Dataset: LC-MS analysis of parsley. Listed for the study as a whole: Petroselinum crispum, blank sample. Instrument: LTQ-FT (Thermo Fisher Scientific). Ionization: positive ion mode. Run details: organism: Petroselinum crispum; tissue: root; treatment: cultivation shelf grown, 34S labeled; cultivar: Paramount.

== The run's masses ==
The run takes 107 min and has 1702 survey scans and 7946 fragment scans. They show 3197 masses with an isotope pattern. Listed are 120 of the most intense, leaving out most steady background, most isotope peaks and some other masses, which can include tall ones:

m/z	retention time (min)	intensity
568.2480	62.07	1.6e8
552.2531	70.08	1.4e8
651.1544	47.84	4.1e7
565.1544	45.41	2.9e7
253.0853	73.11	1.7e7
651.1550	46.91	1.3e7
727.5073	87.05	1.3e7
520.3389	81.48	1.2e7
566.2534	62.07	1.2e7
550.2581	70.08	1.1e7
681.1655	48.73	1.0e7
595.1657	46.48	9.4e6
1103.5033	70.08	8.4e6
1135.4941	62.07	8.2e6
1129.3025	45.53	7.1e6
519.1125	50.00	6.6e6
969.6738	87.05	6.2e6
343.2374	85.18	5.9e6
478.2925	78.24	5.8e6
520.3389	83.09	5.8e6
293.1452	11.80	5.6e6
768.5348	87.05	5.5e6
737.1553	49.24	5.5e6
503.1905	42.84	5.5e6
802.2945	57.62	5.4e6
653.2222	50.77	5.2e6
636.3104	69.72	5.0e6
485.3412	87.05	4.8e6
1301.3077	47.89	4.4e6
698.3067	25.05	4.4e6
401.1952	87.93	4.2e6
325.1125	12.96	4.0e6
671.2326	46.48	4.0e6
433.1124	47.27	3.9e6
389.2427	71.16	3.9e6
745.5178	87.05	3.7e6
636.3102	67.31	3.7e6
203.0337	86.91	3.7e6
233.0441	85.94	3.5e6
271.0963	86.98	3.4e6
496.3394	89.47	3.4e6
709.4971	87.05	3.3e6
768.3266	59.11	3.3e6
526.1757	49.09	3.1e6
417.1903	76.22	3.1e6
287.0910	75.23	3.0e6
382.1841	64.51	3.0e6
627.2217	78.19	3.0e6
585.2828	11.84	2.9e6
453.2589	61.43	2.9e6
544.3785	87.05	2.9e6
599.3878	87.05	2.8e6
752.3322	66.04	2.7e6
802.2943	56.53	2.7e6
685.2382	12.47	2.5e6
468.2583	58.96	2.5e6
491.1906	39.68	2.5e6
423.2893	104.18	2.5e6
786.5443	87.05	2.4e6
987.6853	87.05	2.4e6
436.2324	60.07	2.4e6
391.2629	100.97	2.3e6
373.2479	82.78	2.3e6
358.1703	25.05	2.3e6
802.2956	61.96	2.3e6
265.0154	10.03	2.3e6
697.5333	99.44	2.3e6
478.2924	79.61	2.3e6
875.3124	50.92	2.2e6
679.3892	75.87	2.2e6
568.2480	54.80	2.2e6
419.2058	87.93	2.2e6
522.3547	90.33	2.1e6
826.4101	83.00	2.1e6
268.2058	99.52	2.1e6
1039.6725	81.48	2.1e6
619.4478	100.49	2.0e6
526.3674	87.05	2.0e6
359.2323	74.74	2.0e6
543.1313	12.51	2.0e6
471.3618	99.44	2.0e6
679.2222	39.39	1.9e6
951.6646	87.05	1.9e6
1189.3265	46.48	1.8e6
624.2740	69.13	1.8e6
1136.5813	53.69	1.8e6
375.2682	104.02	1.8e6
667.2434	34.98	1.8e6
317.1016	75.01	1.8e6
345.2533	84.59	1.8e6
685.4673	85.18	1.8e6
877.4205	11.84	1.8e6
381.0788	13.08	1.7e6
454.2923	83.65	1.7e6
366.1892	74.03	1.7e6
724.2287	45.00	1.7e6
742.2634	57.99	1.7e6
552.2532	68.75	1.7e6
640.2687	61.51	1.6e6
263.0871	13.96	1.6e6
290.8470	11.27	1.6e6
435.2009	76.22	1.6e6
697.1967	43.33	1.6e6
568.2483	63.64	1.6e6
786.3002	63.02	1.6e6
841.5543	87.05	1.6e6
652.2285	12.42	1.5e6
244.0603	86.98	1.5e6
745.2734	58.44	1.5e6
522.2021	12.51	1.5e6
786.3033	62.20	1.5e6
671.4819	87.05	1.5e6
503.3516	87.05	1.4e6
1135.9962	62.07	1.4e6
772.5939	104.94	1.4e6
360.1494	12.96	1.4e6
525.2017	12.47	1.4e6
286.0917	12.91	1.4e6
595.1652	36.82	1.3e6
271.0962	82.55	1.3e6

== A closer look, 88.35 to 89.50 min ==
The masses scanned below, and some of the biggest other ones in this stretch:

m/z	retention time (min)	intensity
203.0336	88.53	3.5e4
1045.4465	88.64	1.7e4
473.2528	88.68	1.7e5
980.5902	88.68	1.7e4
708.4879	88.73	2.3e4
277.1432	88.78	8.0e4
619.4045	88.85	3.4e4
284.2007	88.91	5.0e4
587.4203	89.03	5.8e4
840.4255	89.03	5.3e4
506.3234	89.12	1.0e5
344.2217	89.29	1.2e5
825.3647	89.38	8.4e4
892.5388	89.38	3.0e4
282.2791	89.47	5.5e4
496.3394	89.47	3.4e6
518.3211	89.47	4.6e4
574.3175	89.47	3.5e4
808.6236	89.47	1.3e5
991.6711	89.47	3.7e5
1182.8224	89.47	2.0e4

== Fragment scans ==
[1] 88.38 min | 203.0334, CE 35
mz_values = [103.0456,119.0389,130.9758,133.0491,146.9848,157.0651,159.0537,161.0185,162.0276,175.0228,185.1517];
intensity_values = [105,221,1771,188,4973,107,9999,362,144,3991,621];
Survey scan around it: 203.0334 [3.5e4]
Reads as inorganic or metal-containing ion. This scan alone may not settle the call. Estimated probability 0.78.

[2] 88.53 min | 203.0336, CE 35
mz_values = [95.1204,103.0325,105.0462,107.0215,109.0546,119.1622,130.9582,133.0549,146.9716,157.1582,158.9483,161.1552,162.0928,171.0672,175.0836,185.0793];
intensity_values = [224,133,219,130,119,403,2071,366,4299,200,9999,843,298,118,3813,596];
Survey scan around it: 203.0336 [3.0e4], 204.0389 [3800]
Reads as inorganic or metal-containing ion. Estimated probability 0.80.

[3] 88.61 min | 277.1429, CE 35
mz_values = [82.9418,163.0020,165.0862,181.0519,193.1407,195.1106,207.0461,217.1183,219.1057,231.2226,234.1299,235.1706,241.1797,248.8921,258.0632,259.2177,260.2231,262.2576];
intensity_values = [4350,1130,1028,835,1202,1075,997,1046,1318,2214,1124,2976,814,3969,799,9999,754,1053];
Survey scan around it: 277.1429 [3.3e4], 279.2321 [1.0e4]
Best ion formula, uncertain: C16H21O4+. This spectrum alone may not be enough to confirm it. Some main peaks are unassigned, so the spectrum may be mixed.

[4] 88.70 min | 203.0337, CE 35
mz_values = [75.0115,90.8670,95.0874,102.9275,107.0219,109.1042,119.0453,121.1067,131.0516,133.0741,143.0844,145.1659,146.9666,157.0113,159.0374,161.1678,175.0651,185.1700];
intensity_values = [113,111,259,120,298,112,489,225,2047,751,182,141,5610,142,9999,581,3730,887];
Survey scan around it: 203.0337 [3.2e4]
Reads as inorganic or metal-containing ion. This scan alone may not settle the call. Estimated probability 0.78.

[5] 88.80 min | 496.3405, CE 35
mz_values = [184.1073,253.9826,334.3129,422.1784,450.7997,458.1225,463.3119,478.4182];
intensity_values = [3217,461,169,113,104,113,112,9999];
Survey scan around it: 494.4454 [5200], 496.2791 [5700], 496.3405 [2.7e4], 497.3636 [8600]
Best ion formula, uncertain: C24H51NO7P+. This scan alone may not settle the call. Some main peaks are unassigned, so the spectrum may be mixed.

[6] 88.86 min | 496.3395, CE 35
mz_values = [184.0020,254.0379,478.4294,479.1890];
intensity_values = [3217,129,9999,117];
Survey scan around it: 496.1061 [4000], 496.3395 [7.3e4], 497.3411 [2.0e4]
Best ion formula, uncertain: C24H51NO7P+. This scan alone may not settle the call. Some main peaks are unassigned, so the spectrum may be mixed.

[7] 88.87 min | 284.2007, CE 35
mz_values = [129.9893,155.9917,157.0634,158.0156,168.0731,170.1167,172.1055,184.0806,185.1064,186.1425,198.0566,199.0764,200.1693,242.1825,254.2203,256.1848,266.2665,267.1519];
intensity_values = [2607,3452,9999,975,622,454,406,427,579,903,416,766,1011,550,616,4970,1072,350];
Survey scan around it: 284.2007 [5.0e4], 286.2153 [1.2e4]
Best ion formula, uncertain: C19H26NO+. This scan alone may not settle the call. Some main peaks are unassigned, so the spectrum may be mixed.

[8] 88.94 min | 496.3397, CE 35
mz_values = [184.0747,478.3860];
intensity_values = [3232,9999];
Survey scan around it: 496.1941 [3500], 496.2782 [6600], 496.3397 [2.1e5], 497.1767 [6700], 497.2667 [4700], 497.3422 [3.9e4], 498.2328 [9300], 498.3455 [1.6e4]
Best ion formula, uncertain: C24H51NO7P+. This scan alone may not settle the call. Some main peaks are unassigned, so the spectrum may be mixed.

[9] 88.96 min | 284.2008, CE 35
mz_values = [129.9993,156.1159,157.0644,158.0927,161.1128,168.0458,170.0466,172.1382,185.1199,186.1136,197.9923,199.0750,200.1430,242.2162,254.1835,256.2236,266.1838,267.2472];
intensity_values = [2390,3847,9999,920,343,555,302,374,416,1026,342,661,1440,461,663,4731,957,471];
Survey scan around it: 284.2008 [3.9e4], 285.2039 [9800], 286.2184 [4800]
Best ion formula, uncertain: C19H26NO+. Some main peaks are unassigned, so the spectrum may be mixed.

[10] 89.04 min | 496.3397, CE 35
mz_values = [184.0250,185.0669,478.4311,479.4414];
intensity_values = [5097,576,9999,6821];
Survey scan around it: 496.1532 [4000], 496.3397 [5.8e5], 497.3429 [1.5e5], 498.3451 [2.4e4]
Best ion formula, uncertain: C24H51NO7P+. This scan alone may not settle the call. Some main peaks are unassigned, so the spectrum may be mixed.

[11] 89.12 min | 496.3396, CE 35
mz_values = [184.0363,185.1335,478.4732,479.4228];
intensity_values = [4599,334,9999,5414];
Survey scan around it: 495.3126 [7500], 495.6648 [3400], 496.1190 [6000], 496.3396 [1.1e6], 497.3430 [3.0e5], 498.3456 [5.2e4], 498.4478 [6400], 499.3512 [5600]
Best ion formula, uncertain: C24H51NO7P+. This scan alone may not settle the call. Some main peaks are unassigned, so the spectrum may be mixed.

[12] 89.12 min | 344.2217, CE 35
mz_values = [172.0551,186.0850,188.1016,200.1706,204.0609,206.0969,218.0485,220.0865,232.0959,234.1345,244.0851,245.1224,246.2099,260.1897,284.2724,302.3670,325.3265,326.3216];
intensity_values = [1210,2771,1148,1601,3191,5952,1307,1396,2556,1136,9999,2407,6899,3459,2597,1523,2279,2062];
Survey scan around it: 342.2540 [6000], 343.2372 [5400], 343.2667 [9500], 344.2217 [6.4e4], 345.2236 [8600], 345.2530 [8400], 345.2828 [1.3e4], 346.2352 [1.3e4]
Best ion formula, uncertain: C21H30NO3+. This scan alone may not settle the call. Some main peaks are unassigned, so the spectrum may be mixed.

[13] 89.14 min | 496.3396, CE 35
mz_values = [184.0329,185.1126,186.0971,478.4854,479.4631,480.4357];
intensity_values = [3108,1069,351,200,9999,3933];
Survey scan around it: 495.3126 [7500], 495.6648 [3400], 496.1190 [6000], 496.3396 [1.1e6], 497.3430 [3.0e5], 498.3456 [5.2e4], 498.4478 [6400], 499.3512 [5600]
Best ion formula, uncertain: C24H51NO7P+. This scan alone may not settle the call. Some main peaks are unassigned, so the spectrum may be mixed.

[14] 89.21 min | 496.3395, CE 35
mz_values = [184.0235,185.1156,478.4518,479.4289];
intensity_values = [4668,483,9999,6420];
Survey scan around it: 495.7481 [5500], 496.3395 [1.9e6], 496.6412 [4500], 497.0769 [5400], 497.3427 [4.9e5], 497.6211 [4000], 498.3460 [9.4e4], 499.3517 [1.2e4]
Best ion formula, uncertain: C24H51NO7P+. Some main peaks are unassigned, so the spectrum may be mixed.

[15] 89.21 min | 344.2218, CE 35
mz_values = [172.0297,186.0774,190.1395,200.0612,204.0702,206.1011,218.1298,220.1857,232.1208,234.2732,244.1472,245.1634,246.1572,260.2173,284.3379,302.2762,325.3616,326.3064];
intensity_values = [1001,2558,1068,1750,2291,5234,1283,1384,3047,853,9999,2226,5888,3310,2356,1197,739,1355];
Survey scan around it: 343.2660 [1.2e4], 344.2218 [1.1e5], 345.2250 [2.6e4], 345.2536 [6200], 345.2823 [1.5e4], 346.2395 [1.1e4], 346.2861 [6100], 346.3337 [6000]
Best ion formula, uncertain: C21H30NO3+. Some main peaks are unassigned, so the spectrum may be mixed.

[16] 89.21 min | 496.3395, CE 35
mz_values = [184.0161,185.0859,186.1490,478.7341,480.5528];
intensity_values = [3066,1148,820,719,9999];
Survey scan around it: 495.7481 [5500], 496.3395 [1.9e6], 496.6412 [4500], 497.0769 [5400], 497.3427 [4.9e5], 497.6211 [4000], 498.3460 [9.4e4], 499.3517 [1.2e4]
Best ion formula, uncertain: C24H51NO7P+. This scan alone may not settle the call. Some main peaks are unassigned, so the spectrum may be mixed.

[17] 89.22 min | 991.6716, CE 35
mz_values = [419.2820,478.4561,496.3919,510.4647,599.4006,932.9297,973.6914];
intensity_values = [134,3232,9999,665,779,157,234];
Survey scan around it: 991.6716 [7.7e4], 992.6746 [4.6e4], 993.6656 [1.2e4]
Tentatively the lipid LPC 16:0 (C24H50NO7P, [2M+H]+). Another ion of the same compound would help confirm this. Estimated probability 0.57.

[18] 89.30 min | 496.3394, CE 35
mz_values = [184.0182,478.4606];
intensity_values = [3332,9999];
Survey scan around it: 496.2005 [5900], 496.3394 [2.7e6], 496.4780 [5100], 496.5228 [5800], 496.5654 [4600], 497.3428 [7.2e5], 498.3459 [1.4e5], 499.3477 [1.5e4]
Best ion formula, uncertain: C24H51NO7P+. This scan alone may not settle the call. Some main peaks are unassigned, so the spectrum may be mixed.

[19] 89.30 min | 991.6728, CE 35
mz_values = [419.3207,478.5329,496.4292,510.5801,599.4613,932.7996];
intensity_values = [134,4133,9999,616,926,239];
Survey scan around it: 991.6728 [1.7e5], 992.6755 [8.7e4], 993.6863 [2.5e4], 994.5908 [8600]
Tentatively the lipid LPC 16:0 (C24H50NO7P, [2M+H]+). Another ion of the same compound would help confirm this. Estimated probability 0.60.
Peaks:
  478.5329: C33H68N+
  599.4613: C33H63N2O7+

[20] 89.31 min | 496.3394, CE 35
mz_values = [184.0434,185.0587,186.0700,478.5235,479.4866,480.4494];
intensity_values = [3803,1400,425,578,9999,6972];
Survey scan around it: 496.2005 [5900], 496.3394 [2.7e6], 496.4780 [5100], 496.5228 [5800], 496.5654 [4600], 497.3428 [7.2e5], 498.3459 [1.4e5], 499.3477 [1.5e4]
Best ion formula, uncertain: C24H51NO7P+. This scan alone may not settle the call. Some main peaks are unassigned, so the spectrum may be mixed.

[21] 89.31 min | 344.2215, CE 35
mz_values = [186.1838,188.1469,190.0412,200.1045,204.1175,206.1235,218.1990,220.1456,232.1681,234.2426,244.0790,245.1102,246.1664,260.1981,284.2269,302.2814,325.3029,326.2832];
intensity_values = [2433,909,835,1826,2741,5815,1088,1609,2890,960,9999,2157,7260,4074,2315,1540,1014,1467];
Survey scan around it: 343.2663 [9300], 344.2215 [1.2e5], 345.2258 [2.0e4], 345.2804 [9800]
Best ion formula, uncertain: C21H30NO3+. This scan alone may not settle the call. Some main peaks are unassigned, so the spectrum may be mixed.

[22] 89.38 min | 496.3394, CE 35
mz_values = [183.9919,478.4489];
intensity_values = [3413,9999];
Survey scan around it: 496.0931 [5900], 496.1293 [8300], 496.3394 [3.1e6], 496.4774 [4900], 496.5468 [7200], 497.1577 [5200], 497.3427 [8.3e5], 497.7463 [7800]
Best ion formula, uncertain: C24H51NO7P+. This scan alone may not settle the call. Some main peaks are unassigned, so the spectrum may be mixed.

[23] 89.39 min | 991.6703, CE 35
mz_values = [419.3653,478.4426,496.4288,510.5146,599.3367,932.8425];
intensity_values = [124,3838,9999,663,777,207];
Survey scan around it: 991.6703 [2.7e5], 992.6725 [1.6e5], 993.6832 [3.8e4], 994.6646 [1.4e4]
Tentatively the lipid LPC 16:0 (C24H50NO7P, [2M+H]+). Another ion of the same compound would help confirm this. Estimated probability 0.65.

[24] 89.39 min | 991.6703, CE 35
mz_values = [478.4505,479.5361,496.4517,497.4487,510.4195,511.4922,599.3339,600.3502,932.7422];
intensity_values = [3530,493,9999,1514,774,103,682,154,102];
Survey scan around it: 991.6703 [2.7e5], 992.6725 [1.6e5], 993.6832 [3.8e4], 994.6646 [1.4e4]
Tentatively the lipid LPC 16:0 (C24H50NO7P, [2M+H]+). Another ion of the same compound would help confirm this. Estimated probability 0.65.
Peaks:
  496.4517: C34H58NO+
  510.4195: C27H62NO3P2+
  599.3339: C24H57O12P2+

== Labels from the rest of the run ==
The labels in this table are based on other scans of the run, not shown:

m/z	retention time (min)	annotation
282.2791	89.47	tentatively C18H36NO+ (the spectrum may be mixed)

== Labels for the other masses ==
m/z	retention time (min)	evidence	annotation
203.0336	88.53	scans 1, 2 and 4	probably an inorganic or metal-containing ion
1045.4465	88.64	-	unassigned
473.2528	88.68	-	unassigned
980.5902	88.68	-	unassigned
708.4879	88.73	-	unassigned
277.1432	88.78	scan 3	tentatively C16H21O4+ (the spectrum may be mixed)
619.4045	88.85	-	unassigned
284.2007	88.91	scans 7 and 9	tentatively C19H26NO+ (the spectrum may be mixed)
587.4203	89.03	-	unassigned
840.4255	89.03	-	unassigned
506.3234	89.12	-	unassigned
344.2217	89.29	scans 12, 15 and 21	tentatively C21H30NO3+ (the spectrum may be mixed)
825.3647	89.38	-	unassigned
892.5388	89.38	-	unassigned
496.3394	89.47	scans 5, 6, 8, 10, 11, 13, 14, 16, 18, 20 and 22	tentatively C24H51NO7P+ (the spectrum may be mixed)
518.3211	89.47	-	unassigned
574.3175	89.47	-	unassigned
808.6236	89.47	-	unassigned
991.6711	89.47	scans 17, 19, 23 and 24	tentatively LPC 16:0, C24H50NO7P [2M+H]+
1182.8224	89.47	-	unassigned